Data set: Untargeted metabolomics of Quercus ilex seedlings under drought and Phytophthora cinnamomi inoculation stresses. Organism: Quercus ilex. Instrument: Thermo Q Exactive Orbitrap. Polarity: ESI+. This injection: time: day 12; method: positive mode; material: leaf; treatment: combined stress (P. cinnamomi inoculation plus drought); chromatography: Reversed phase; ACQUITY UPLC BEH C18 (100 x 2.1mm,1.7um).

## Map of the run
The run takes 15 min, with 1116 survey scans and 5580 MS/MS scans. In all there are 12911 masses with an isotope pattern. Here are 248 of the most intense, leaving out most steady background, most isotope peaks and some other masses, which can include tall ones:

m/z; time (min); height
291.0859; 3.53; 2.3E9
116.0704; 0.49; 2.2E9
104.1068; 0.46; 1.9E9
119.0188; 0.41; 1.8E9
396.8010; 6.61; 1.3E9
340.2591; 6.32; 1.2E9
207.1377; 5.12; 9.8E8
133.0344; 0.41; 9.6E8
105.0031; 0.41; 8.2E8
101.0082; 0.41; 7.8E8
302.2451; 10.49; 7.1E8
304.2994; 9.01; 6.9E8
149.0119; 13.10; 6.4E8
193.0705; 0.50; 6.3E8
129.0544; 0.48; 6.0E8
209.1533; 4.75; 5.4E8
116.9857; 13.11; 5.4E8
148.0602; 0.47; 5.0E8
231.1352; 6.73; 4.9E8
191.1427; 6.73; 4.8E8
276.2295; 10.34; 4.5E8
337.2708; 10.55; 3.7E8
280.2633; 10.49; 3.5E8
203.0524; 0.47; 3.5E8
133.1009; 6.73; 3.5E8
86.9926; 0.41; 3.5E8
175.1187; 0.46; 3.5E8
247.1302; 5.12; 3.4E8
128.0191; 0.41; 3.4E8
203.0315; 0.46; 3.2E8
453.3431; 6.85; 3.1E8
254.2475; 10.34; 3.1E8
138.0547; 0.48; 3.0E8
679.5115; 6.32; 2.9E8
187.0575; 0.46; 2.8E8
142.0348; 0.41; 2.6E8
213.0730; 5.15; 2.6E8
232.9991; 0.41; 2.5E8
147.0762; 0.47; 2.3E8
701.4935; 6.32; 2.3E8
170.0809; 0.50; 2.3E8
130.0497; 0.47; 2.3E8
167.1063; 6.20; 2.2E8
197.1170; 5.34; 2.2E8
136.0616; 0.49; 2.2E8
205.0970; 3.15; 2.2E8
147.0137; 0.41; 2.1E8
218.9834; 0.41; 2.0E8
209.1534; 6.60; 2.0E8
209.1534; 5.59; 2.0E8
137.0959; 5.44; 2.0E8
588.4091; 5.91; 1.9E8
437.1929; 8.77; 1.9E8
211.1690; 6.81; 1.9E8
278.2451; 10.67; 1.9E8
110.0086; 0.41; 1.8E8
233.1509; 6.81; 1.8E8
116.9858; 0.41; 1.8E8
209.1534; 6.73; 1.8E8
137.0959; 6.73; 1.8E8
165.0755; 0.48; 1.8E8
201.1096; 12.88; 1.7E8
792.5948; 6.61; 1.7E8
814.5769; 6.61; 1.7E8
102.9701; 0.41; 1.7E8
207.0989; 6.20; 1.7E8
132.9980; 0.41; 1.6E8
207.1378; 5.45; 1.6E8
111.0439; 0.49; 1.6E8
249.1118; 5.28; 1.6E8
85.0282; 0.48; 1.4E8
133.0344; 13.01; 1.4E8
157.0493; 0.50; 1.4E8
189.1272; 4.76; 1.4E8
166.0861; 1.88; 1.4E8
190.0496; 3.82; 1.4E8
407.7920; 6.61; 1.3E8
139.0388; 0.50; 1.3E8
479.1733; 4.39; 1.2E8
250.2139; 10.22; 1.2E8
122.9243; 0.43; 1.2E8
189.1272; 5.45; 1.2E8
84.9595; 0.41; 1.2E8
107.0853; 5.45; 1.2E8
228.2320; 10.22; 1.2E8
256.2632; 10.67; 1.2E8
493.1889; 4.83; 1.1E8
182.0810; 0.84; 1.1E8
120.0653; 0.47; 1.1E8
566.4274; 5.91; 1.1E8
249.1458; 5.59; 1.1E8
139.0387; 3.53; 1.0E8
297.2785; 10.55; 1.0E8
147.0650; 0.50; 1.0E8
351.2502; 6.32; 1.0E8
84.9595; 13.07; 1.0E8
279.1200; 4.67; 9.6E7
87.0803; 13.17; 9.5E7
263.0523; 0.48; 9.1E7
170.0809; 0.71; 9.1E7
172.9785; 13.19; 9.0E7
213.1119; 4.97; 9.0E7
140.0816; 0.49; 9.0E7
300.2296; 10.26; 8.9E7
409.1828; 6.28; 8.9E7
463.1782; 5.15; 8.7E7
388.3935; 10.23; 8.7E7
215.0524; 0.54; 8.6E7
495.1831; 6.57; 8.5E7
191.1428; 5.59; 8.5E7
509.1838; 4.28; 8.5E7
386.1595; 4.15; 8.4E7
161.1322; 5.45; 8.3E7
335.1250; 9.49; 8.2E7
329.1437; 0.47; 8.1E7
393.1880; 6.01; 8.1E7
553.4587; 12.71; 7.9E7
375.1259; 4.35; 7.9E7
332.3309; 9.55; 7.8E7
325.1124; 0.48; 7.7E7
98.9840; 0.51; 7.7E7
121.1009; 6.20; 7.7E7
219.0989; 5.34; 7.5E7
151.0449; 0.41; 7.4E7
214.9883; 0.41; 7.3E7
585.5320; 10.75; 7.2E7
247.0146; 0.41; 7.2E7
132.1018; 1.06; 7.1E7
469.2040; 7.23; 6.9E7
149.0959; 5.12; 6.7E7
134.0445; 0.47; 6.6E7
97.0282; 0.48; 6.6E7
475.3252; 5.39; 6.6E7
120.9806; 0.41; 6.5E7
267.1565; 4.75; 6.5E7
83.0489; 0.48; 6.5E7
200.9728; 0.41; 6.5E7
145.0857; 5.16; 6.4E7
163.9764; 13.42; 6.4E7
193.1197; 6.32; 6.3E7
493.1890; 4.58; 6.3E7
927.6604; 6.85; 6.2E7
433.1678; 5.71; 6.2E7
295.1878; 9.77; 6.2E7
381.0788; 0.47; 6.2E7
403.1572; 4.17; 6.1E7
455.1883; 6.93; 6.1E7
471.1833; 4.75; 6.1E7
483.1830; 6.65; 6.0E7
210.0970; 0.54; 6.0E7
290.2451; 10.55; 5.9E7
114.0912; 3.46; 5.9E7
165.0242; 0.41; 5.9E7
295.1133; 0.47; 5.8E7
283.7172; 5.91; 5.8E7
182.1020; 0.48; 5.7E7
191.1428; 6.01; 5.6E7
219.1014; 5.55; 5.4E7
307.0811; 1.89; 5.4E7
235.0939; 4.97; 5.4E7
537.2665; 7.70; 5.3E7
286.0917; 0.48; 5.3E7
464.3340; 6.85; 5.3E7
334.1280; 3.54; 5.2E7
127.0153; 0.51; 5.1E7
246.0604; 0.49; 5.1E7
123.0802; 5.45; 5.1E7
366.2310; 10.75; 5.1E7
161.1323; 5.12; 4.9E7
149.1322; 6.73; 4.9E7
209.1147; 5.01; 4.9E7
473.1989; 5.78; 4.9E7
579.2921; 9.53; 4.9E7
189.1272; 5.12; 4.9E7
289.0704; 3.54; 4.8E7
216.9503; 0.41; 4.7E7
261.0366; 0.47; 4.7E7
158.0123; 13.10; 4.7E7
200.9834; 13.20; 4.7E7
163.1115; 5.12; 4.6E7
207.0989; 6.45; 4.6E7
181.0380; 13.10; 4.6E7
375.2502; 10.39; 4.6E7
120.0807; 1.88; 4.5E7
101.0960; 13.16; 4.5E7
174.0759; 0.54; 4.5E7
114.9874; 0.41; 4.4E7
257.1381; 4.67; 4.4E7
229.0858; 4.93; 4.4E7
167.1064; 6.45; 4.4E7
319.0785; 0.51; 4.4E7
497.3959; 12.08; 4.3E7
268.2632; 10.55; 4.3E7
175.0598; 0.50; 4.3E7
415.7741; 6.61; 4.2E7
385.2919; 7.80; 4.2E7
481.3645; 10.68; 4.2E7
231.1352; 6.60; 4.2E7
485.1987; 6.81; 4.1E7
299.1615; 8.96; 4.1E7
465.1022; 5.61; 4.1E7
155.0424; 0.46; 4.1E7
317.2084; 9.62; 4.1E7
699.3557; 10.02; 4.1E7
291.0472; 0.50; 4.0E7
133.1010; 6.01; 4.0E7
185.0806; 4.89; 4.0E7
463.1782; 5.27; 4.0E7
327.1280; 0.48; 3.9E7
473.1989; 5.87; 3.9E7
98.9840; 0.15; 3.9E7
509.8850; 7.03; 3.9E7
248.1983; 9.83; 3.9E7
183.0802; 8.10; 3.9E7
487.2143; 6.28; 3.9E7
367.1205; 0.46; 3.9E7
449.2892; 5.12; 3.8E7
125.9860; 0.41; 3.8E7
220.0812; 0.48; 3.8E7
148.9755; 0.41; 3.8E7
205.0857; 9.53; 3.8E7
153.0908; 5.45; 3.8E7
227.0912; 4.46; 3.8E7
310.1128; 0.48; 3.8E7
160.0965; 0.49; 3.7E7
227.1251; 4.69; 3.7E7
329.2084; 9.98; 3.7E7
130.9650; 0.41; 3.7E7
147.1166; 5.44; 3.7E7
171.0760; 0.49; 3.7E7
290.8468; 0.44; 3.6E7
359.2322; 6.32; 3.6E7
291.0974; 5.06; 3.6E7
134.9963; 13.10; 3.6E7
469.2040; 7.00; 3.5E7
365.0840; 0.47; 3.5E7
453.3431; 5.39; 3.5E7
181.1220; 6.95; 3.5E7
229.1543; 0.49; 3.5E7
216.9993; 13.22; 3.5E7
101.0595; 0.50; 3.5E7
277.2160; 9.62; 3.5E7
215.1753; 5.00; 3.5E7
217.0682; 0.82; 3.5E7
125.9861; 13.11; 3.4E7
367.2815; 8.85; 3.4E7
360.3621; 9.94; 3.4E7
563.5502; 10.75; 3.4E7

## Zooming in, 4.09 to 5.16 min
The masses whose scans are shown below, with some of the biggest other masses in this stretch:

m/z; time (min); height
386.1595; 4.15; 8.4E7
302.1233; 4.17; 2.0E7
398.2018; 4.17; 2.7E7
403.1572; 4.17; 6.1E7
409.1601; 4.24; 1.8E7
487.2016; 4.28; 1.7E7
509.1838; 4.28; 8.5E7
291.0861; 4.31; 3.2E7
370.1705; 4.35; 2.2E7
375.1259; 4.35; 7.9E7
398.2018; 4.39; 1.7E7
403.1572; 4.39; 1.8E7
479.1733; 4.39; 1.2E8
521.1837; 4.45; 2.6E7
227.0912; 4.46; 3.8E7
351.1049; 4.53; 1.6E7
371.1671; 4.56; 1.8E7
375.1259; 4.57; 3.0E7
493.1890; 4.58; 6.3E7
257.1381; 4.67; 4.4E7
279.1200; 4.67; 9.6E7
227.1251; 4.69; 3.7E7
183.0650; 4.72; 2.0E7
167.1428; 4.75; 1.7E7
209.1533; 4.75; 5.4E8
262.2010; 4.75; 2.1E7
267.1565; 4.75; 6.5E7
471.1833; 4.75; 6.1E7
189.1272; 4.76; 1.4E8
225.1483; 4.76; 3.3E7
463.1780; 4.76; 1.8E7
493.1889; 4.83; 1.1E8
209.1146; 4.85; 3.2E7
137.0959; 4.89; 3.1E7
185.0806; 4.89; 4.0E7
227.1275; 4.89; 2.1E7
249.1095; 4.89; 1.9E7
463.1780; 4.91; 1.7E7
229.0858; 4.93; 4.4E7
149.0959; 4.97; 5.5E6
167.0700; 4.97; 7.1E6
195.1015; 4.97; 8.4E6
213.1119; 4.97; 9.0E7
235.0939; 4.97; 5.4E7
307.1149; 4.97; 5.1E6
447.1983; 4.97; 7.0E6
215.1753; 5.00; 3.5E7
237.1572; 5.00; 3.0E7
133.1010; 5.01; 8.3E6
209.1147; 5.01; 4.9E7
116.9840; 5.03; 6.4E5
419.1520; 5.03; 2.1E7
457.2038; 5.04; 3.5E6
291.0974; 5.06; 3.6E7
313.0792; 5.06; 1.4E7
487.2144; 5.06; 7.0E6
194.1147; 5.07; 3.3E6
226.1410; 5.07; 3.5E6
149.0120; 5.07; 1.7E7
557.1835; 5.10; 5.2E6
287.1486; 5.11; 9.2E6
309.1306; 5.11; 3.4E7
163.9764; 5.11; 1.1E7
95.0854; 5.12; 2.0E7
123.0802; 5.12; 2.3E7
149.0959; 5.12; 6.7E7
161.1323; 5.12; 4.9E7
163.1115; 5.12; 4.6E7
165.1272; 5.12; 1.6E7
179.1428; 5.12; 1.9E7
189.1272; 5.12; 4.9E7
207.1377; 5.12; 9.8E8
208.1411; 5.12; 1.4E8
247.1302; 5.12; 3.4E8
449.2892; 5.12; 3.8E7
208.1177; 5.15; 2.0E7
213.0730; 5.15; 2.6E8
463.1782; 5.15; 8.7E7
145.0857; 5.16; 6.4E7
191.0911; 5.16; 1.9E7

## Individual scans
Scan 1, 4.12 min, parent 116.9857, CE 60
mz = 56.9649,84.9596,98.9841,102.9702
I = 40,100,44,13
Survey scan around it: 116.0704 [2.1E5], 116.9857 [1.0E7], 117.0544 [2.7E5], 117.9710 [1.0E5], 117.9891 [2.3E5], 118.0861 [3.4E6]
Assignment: Likely inorganic or metal-containing ion.

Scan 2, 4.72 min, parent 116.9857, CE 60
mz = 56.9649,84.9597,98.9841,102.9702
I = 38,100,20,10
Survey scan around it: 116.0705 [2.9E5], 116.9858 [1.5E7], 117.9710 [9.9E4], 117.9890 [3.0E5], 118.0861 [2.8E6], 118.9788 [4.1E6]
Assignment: Likely inorganic or metal-containing ion.

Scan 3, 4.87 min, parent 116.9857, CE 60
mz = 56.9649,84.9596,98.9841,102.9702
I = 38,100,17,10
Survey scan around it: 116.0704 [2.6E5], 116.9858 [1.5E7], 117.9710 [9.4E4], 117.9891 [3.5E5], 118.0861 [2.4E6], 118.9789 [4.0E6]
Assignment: Likely inorganic or metal-containing ion.

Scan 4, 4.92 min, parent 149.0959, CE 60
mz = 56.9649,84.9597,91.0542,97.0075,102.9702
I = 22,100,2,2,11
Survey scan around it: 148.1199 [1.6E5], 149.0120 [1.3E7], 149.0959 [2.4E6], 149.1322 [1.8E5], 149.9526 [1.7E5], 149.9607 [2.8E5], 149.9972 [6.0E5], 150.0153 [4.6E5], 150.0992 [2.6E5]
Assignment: Tentative composition C10H13O+. Some main peaks are unassigned, so the spectrum may be mixed. The spectrum may be mixed.

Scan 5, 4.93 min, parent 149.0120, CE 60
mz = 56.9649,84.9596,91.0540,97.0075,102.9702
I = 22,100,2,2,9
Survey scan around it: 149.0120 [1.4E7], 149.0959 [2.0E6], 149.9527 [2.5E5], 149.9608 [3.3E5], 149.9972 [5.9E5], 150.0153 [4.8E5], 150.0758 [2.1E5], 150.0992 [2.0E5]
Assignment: Likely calcium adduct ion: CaC3H9O4+.

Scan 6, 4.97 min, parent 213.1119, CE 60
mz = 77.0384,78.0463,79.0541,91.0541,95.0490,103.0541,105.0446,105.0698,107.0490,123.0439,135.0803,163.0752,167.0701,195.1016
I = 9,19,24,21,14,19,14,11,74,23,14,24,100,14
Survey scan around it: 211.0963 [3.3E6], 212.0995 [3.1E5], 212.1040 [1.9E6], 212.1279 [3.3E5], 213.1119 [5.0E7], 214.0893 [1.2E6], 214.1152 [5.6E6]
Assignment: [M+H]+ of C11H16O4; best candidate, uncertain: 4-(3-hydroxypropyl)-2,6-dimethoxyphenol, COc1cc(CCCO)cc(OC)c1O.
Candidates for C11H16O4 [M+H]+, with the chance of each:
- 4-(3-hydroxypropyl)-2,6-dimethoxyphenol, COc1cc(CCCO)cc(OC)c1O, p=0.62
- not listed, p=0.38
Peak formulas, by exact mass:
- 195.1016: C11H15O3+ (H2O lost)
- 167.0701: C9H11O3+ (C2H6O lost)
- 163.0752: C10H11O2+
- 135.0803: C9H11O+ (C2H6O3 lost)
- 123.0439: C7H7O2+ (C4H10O2 lost)
- 107.0490: C7H7O+
- 105.0698: C8H9+
- 103.0541: C8H7+
- 95.0490: C6H7O+
- 91.0541: C7H7+
- 79.0541: C6H7+
- 78.0463: C6H6+•
- 77.0384: C6H5+

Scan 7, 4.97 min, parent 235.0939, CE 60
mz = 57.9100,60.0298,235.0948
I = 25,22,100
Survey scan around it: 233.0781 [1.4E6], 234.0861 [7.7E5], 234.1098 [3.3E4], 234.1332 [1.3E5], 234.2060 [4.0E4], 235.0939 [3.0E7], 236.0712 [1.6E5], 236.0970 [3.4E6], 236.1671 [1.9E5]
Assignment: Comes out with scan 6, and together they fit one molecule, C11H16O4, as [M+H]+ there and [M+Na]+ here. That would make the ion C11H16NaO4+.

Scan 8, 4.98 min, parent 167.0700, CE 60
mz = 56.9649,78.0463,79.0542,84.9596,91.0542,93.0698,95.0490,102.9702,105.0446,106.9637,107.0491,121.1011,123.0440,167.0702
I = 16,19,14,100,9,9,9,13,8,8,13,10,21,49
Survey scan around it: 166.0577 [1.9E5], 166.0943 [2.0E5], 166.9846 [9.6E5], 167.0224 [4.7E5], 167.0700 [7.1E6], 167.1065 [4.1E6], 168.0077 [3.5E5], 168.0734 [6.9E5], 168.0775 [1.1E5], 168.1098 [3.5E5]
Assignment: The ion is C9H11O3+. Some main peaks are unassigned, so the spectrum may be mixed.

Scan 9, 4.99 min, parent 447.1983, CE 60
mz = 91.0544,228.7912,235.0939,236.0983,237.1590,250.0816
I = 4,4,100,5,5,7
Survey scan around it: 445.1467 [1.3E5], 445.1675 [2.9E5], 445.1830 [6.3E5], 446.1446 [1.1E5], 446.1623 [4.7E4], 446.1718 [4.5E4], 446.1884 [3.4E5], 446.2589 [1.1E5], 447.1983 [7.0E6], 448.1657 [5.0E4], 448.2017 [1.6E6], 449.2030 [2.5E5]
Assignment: Elutes with scan 6, and together they fit one molecule, C11H16O4, as [M+H]+ there and [2M+Na]+ here. [2M+Na]+ of C11H16O4; best candidate, uncertain: 4-(3-hydroxypropyl)-2,6-dimethoxyphenol, COc1cc(CCCO)cc(OC)c1O. Another ion of the same compound would help confirm this.
Peak formulas, by exact mass:
- 235.0939: C11H16NaO4+

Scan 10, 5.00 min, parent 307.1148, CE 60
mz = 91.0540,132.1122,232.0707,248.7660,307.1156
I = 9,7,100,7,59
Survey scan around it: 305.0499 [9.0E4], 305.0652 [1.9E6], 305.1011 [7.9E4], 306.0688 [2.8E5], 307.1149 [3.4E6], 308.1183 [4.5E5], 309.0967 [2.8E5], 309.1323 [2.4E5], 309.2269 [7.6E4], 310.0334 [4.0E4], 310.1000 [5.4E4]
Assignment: Tentative composition C14H20NaO6+.
Peak formulas, by exact mass:
- 307.1156: C14H20NaO6+ (precursor)
- 232.0707: C11H13NaO4+•
- 91.0540: C7H7+

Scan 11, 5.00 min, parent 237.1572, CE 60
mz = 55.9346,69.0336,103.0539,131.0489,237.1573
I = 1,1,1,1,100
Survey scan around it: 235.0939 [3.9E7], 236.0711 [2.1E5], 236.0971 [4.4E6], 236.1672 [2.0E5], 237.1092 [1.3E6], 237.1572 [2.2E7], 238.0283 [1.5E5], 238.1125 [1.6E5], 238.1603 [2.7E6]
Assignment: The ion is C11H22N2NaO2+. Another ion of the same compound would help confirm this.

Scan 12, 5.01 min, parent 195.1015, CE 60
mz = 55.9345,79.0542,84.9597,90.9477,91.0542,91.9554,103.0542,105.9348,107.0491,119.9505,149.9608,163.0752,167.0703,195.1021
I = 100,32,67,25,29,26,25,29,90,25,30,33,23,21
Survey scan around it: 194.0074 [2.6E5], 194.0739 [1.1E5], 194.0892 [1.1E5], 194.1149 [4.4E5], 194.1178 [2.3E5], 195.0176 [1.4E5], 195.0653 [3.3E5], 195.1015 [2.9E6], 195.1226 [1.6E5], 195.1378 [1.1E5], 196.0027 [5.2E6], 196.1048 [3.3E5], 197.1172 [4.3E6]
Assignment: Comes out with scan 6, and the two masses fit one molecule, C11H16O4, as [M+H]+ there and [M+H-H2O]+ here. That would make the ion C11H15O3+.

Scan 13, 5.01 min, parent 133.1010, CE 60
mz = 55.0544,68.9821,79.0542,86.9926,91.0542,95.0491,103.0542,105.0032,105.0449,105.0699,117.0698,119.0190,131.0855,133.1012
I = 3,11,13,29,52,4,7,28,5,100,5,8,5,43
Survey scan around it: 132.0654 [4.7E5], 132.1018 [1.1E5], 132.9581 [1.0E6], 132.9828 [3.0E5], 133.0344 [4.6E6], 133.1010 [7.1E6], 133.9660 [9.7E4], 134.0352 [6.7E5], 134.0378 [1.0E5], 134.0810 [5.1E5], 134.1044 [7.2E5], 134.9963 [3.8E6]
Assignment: The ion is C10H13+. This scan alone may not settle the call.
Peak formulas, by exact mass:
- 133.1012: C10H13+ (precursor)
- 117.0698: C9H9+ (CH4 lost)
- 105.0699: C8H9+ (C2H4 lost)
- 103.0542: C8H7+ (C2H6 lost)
- 91.0542: C7H7+ (C3H6 lost)
- 79.0542: C6H7+ (C4H6 lost)

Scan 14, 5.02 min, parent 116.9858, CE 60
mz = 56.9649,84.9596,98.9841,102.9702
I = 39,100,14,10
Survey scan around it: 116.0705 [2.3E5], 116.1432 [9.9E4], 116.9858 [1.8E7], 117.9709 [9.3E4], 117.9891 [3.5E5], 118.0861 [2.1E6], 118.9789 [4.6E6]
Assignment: Likely inorganic or metal-containing ion.

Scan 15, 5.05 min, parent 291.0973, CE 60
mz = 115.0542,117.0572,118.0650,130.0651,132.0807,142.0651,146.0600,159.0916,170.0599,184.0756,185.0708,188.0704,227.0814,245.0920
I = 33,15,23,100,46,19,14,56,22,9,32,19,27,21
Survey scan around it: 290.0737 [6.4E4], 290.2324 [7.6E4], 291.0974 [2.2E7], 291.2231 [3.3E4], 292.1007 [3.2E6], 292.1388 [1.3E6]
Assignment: Likely Malonyltryptophan, O=C(O)CC(=O)NC(Cc1c[nH]c2ccccc12)C(=O)O or a close isomer (C14H14N2O5, [M+H]+). Likely class: Carboxylic acids and derivatives.
Candidates for C14H14N2O5 [M+H]+, with the chance of each:
- Malonyltryptophan, O=C(O)CC(=O)NC(Cc1c[nH]c2ccccc12)C(=O)O, p=0.24
- not listed, p=0.76
Peak formulas, by exact mass:
- 245.0920: C13H13N2O3+ (CH2O2 lost)
- 227.0814: C13H11N2O2+ (CH2O2 + H2O lost)
- 188.0704: C11H10NO2+
- 185.0708: C11H9N2O+
- 184.0756: C12H10NO+
- 170.0599: C11H8NO+
- 159.0916: C10H11N2+
- 146.0600: C9H8NO+
- 142.0651: C10H8N+
- 132.0807: C9H10N+
- 130.0651: C9H8N+
- 118.0650: C8H8N+
- 117.0572: C8H7N+•
- 115.0542: C9H7+

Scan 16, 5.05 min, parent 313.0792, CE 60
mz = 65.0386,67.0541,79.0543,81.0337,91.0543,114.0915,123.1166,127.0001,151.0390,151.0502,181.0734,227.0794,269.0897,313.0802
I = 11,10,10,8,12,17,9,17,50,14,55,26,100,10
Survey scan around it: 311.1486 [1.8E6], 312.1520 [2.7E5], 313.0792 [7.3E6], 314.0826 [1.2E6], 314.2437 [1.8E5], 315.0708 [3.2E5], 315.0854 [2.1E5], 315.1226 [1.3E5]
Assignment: Elutes with scan 15, and the two masses fit one molecule, C14H14N2O5, as [M+H]+ there and [M+Na]+ here. That would make the ion C14H14N2NaO5+.
Candidates for C14H14N2O5 [M+Na]+, with the chance of each:
- Malonyltryptophan, O=C(O)CC(=O)NC(Cc1c[nH]c2ccccc12)C(=O)O, p=0.13
- not listed, p=0.87
Peak formulas, by exact mass:
- 313.0802: C14H14N2NaO5+ (precursor)
- 269.0897: C13H14N2NaO3+ (CO2 lost)
- 227.0794: C11H12N2NaO2+ (C3H2O3 lost)
- 181.0734: C10H10N2Na+
- 151.0502: C7H7N2O2+
- 151.0390: C8H7O3+
- 127.0001: C3H4NaO4+
- 91.0543: C7H7+
- 81.0337: C5H5O+
- 79.0543: C6H7+
- 67.0541: C5H7+
- 65.0386: C5H5+

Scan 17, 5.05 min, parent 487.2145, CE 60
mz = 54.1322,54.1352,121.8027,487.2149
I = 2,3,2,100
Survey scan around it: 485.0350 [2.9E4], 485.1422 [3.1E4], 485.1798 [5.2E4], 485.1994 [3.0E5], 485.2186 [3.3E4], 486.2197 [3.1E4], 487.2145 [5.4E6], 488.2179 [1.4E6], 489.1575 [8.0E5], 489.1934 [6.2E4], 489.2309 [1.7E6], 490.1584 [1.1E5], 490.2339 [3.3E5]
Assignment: The ion is C21H36NaO11+. This scan alone may not settle the call.

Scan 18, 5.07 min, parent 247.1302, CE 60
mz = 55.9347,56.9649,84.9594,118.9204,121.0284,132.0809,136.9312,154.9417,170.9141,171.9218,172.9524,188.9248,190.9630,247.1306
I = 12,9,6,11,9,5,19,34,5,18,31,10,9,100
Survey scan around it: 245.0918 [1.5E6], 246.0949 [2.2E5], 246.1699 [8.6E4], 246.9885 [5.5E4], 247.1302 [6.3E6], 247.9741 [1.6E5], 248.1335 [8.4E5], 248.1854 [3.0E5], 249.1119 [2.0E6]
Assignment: The ion is C13H20NaO3+. Another ion of the same compound would help confirm this. Some main peaks are unassigned, so the spectrum may be mixed.

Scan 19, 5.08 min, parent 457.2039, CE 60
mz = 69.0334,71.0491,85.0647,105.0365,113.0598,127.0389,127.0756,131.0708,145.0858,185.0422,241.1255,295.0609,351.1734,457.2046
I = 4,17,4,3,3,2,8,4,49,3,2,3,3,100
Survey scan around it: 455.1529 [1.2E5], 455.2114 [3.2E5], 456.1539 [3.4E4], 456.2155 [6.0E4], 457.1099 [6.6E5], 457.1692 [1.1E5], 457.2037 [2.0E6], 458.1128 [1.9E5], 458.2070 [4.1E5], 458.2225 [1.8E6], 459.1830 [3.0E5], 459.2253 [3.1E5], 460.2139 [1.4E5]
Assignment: Tentative composition C20H34NaO10+. Another ion of the same compound would help confirm this.
Peak formulas, by exact mass:
- 457.2046: C20H34NaO10+ (precursor)
- 185.0422: C6H10NaO5+
- 145.0858: C7H13O3+
- 131.0708: C6H11O3+
- 127.0756: C7H11O2+
- 127.0389: C6H7O3+
- 113.0598: C6H9O2+
- 85.0647: C5H9O+
- 71.0491: C4H7O+
- 69.0334: C4H5O+

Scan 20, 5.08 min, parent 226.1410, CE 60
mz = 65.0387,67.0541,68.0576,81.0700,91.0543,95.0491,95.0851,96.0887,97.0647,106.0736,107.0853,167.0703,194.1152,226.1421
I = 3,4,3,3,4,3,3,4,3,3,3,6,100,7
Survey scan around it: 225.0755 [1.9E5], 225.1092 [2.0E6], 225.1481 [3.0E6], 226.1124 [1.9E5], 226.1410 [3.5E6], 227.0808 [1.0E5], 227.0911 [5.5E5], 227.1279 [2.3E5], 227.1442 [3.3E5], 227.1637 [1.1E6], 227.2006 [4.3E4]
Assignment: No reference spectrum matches. Ranked ion formulas (unconfirmed): C10H21NNaO3+, score 0.10. Losses from the precursor: CH4O to 194.1152.

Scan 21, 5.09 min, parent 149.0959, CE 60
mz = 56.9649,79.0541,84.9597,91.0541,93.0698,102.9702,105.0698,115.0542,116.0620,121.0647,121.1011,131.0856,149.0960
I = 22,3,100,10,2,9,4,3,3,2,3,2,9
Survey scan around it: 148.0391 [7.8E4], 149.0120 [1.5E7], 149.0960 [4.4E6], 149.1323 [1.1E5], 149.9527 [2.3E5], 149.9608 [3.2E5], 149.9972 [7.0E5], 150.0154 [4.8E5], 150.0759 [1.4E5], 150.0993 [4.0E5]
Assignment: The ion is C10H13O+. Some main peaks are unassigned, so the spectrum may be mixed. The spectrum may be mixed.

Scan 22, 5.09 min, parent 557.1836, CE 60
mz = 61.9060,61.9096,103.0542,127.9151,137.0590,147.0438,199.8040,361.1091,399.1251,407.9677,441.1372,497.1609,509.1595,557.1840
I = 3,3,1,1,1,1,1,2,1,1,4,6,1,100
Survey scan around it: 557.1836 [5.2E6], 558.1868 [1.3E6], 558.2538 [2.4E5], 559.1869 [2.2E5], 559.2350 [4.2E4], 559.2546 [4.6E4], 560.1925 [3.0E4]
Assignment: Tentative composition C23H34NaO14+.

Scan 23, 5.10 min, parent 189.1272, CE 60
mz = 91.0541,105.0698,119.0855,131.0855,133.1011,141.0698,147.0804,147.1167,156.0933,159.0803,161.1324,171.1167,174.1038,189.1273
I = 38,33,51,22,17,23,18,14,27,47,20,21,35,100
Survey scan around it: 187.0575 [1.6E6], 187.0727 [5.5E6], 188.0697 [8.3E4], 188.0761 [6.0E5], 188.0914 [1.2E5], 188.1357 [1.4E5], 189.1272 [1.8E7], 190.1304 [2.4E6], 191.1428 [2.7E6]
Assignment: The ion is C13H17O+.
Peak formulas, by exact mass:
- 189.1273: C13H17O+ (precursor)
- 174.1038: C12H14O+•
- 171.1167: C13H15+ (H2O lost)
- 161.1324: C12H17+ (CO lost)
- 159.0803: C11H11O+ (C2H6 lost)
- 156.0933: C12H12+•
- 147.1167: C11H15+ (C2H2O lost)
- 147.0804: C10H11O+ (C3H6 lost)
- 141.0698: C11H9+
- 133.1011: C10H13+ (C3H4O lost)
- 131.0855: C10H11+ (C3H6O lost)
- 119.0855: C9H11+ (C4H6O lost)
- 105.0698: C8H9+ (C5H8O lost)
- 91.0541: C7H7+ (C6H10O lost)

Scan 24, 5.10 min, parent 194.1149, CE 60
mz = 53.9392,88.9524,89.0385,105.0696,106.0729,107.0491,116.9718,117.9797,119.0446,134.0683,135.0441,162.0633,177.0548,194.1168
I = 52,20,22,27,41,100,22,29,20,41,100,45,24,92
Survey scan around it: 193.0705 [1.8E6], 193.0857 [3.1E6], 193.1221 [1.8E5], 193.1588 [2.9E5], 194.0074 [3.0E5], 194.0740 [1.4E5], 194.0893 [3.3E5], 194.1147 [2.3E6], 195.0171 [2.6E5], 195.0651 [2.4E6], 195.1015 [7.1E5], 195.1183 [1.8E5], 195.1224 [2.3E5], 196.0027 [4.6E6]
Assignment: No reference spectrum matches. Formula: undetermined.

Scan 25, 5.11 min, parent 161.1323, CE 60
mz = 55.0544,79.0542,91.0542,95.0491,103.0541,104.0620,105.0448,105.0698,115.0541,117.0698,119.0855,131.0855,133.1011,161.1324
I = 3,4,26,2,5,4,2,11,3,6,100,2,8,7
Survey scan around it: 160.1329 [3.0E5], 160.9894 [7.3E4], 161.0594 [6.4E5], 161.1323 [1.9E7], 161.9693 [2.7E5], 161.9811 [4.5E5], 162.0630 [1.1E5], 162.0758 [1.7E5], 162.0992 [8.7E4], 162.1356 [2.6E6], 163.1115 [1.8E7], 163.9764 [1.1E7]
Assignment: Elutes with scan 23, whose fragments include this mass, so it may be a piece broken off in the ion source. Without that clue: The ion is C12H17+.
Peak formulas, by exact mass:
- 161.1324: C12H17+ (precursor)
- 133.1011: C10H13+ (C2H4 lost)
- 119.0855: C9H11+ (C3H6 lost)
- 117.0698: C9H9+ (C3H8 lost)
- 105.0698: C8H9+ (C4H8 lost)
- 103.0541: C8H7+ (C4H10 lost)
- 91.0542: C7H7+ (C5H10 lost)
- 79.0542: C6H7+ (C6H10 lost)

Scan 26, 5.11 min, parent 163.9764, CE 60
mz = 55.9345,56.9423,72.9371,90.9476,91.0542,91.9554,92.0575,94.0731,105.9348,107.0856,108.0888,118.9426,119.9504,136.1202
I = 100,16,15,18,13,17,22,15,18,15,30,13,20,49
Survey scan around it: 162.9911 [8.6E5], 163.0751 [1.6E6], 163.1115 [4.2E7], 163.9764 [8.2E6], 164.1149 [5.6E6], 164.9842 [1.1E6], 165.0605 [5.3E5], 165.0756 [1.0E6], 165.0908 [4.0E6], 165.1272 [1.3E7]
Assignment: Likely iron adduct ion: FeC3H8O4+.

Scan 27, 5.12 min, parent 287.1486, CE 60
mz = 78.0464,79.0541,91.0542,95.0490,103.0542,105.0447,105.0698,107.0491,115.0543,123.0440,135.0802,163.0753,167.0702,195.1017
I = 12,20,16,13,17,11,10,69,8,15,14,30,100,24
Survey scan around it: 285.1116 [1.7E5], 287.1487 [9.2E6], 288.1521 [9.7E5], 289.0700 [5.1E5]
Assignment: [M+H]+ of C14H22O6; a weak lead is COc1cc(CCCO)cc(OC)c1OC(CO)CO or something close to it.
Candidates for C14H22O6 [M+H]+, with the chance of each:
- COc1cc(CCCO)cc(OC)c1OC(CO)CO, p=0.37
- not listed, p=0.63
Peak formulas, by exact mass:
- 195.1017: C11H15O3+ (C3H8O3 lost)
- 167.0702: C9H11O3+
- 135.0802: C9H11O+
- 123.0440: C7H7O2+
- 115.0543: C9H7+
- 107.0491: C7H7O+
- 105.0698: C8H9+
- 103.0542: C8H7+
- 95.0490: C6H7O+
- 91.0542: C7H7+
- 79.0541: C6H7+
- 78.0464: C6H6+•

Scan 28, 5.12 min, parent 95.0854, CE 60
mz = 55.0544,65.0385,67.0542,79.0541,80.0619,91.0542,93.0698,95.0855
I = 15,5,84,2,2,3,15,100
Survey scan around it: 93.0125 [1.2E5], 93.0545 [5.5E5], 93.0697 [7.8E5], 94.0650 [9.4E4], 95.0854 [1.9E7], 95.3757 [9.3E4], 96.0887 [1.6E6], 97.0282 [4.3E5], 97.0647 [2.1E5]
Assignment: The ion is C7H11+.
Peak formulas, by exact mass:
- 95.0855: C7H11+ (precursor)
- 67.0542: C5H7+ (C2H4 lost)
- 65.0385: C5H5+ (C2H6 lost)
- 55.0544: C4H7+ (C3H4 lost)

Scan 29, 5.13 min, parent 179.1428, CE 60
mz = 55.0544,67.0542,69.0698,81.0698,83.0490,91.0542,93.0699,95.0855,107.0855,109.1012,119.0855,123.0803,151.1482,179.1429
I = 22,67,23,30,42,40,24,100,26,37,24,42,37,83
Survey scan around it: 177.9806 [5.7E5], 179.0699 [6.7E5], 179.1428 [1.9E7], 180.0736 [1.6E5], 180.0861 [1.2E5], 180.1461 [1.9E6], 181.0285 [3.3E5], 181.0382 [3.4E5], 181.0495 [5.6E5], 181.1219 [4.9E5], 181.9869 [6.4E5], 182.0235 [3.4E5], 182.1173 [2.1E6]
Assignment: The ion is C12H19O+.
Peak formulas, by exact mass:
- 179.1429: C12H19O+ (precursor)
- 151.1482: C11H19+ (CO lost)
- 123.0803: C8H11O+ (C4H8 lost)
- 119.0855: C9H11+ (C3H8O lost)
- 109.1012: C8H13+ (C4H6O lost)
- 107.0855: C8H11+ (C4H8O lost)
- 95.0855: C7H11+ (C5H8O lost)
- 93.0699: C7H9+ (C5H10O lost)
- 91.0542: C7H7+ (C5H12O lost)
- 83.0490: C5H7O+ (C7H12 lost)
- 81.0698: C6H9+ (C6H10O lost)
- 69.0698: C5H9+
- 67.0542: C5H7+
- 55.0544: C4H7+

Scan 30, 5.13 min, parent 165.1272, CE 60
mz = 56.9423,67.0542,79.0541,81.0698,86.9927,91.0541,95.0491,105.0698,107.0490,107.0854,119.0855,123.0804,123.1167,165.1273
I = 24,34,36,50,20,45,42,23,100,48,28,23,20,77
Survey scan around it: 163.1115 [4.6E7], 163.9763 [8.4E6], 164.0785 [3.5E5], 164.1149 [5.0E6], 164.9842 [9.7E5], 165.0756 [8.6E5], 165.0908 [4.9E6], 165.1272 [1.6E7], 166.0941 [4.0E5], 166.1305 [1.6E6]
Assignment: The ion is C11H17O+.
Peak formulas, by exact mass:
- 165.1273: C11H17O+ (precursor)
- 123.1167: C9H15+ (C2H2O lost)
- 123.0804: C8H11O+ (C3H6 lost)
- 119.0855: C9H11+ (C2H6O lost)
- 107.0854: C8H11+ (C3H6O lost)
- 107.0490: C7H7O+ (C4H10 lost)
- 105.0698: C8H9+ (C3H8O lost)
- 95.0491: C6H7O+ (C5H10 lost)
- 91.0541: C7H7+ (C4H10O lost)
- 81.0698: C6H9+ (C5H8O lost)
- 79.0541: C6H7+ (C5H10O lost)
- 67.0542: C5H7+ (C6H10O lost)

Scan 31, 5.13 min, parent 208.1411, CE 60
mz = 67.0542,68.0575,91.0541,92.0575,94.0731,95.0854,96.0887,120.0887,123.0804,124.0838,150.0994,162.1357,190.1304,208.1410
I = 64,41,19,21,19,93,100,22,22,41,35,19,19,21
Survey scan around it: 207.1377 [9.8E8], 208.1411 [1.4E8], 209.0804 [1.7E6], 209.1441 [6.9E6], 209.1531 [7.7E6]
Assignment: The ion is C13H19O2+. The selected precursor is its M+1 isotope peak.

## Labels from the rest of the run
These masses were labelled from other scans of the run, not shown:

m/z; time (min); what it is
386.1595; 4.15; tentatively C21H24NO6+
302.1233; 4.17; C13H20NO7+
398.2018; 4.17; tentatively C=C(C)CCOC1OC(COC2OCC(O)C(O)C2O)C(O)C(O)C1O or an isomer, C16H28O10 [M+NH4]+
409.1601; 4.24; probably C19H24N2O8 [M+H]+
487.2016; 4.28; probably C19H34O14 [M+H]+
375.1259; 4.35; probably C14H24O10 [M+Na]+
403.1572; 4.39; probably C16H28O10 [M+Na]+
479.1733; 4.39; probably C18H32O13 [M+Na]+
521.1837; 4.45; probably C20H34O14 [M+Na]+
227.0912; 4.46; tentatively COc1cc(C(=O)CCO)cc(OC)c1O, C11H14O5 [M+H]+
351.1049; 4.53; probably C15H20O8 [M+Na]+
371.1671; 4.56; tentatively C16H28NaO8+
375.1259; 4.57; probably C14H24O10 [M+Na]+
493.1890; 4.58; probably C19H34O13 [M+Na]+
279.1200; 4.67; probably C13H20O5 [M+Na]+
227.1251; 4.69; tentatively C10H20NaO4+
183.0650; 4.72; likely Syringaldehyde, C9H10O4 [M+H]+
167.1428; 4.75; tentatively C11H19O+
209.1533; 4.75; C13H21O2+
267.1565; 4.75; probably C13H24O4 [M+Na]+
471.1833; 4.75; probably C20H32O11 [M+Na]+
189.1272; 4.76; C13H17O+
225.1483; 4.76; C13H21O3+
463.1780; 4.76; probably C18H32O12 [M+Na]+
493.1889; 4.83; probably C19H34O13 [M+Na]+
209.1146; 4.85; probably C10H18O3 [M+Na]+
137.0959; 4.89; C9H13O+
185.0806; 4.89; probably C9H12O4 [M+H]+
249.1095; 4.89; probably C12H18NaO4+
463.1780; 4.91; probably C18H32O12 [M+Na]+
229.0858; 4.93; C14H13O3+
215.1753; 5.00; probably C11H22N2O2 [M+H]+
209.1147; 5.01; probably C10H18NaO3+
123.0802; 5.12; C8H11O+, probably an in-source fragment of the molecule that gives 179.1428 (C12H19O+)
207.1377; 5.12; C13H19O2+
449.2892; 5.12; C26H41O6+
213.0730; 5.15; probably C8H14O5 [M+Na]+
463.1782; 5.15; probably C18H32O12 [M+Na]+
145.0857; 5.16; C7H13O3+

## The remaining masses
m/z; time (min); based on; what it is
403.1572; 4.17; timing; probably [M+Na]+ of the molecule that gives 398.2018 (tentatively C=C(C)CCOC1OC(COC2OCC(O)C(O)C2O)C(O)C(O)C1O or an isomer)
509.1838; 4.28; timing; probably [M+Na]+ of the molecule that gives 487.2016 (C19H34O14)
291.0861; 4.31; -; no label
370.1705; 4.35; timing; probably [M+NH4]+ of the molecule that gives 375.1259 (C14H24O10)
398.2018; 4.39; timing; probably [M+NH4]+ of the molecule that gives 403.1572 (C16H28O10)
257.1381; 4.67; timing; probably [M+H]+ of the molecule that gives 279.1200 (C13H20O5)
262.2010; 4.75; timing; probably [M+NH4]+ of the molecule that gives 267.1565 (C13H24O4)
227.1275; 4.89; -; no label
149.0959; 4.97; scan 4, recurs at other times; tentatively C10H13O+ (the spectrum may be mixed) (perhaps background, or a peak's tail)
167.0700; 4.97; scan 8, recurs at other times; probably C9H11O3+ (the spectrum may be mixed) (perhaps background, or a peak's tail)
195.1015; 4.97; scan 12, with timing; probably [M+H-H2O]+ of the molecule that gives 213.1119 (tentatively 4-(3-hydroxypropyl)-2,6-dimethoxyphenol)
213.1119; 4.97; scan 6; tentatively 4-(3-hydroxypropyl)-2,6-dimethoxyphenol, C11H16O4 [M+H]+
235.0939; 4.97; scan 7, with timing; probably [M+Na]+ of the molecule that gives 213.1119 (tentatively 4-(3-hydroxypropyl)-2,6-dimethoxyphenol)
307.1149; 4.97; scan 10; tentatively C14H20NaO6+
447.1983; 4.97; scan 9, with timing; probably [2M+Na]+ of the molecule that gives 213.1119 (tentatively 4-(3-hydroxypropyl)-2,6-dimethoxyphenol)
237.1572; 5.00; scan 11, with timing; probably [M+Na]+ of the molecule that gives 215.1753 (C11H22N2O2)
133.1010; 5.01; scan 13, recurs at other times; probably C10H13+ (perhaps background, or a peak's tail)
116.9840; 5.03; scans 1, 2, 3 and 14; probably an inorganic or metal-containing ion
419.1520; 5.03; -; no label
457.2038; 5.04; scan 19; tentatively C20H34NaO10+
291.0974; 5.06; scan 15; likely Malonyltryptophan or an isomer, C14H14N2O5 [M+H]+
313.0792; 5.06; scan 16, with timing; probably [M+Na]+ of the molecule that gives 291.0974 (likely Malonyltryptophan or an isomer)
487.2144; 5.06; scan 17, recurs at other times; probably C21H36NaO11+ (perhaps background, or a peak's tail)
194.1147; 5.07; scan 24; no label
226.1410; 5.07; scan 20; no label
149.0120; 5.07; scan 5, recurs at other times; probably a calcium adduct ion (perhaps background, or a peak's tail)
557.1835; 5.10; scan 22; tentatively C23H34NaO14+
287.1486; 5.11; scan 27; tentatively COc1cc(CCCO)cc(OC)c1OC(CO)CO or an isomer, C14H22O6 [M+H]+
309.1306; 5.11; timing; probably [M+Na]+ of the molecule that gives 287.1486 (tentatively COc1cc(CCCO)cc(OC)c1OC(CO)CO or an isomer)
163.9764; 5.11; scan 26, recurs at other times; probably an iron adduct ion (perhaps background, or a peak's tail)
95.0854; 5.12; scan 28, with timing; C7H11+, probably an in-source fragment of the molecule that gives 179.1428 (C12H19O+)
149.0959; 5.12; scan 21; probably C10H13O+ (the spectrum may be mixed)
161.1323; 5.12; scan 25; C12H17+
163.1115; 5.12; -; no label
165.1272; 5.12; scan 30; C11H17O+
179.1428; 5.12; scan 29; C12H19O+
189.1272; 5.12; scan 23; C13H17O+
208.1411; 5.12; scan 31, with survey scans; probably an isotope peak of 207.1377
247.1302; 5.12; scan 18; probably C13H20NaO3+ (the spectrum may be mixed)
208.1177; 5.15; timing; probably [M+NH4]+ of the molecule that gives 213.0730 (C8H14O5)
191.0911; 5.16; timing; probably [M+H]+ of the molecule that gives 213.0730 (C8H14O5)

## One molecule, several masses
- At 4.17 min, 2 masses probably come from one molecule, tentatively C=C(C)CCOC1OC(COC2OCC(O)C(O)C2O)C(O)C(O)C1O or an isomer (C16H28O10): 398.2018 [M+NH4]+ and 403.1572 [M+Na]+.
- At 4.28 min, 2 masses probably come from one molecule, C19H34O14: 487.2016 [M+H]+ and 509.1838 [M+Na]+.
- At 4.35 min, 2 masses probably come from one molecule, C14H24O10: 375.1259 [M+Na]+ and 370.1705 [M+NH4]+.
- At 4.39 min, 2 masses probably come from one molecule, C16H28O10: 403.1572 [M+Na]+ and 398.2018 [M+NH4]+.
- At 4.67 min, 2 masses probably come from one molecule, C13H20O5: 279.1200 [M+Na]+ and 257.1381 [M+H]+.
- At 4.75 min, 2 masses probably come from one molecule, C13H24O4: 267.1565 [M+Na]+ and 262.2010 [M+NH4]+.
- At 4.97 min, 4 masses probably come from one molecule, tentatively 4-(3-hydroxypropyl)-2,6-dimethoxyphenol (C11H16O4): 213.1119 [M+H]+, 235.0939 [M+Na]+, 195.1015 [M+H-H2O]+ and 447.1983 [2M+Na]+.
- At 5.00 min, 2 masses probably come from one molecule, C11H22N2O2: 215.1753 [M+H]+ and 237.1572 [M+Na]+.
- At 5.06 min, 2 masses probably come from one molecule, likely Malonyltryptophan or an isomer (C14H14N2O5): 291.0974 [M+H]+ and 313.0792 [M+Na]+.
- At 5.11 min, 2 masses probably come from one molecule, tentatively COc1cc(CCCO)cc(OC)c1OC(CO)CO or an isomer (C14H22O6): 287.1486 [M+H]+ and 309.1306 [M+Na]+.
- At 5.15 min, 3 masses probably come from one molecule, C8H14O5: 213.0730 [M+Na]+, 191.0911 [M+H]+ and 208.1177 [M+NH4]+.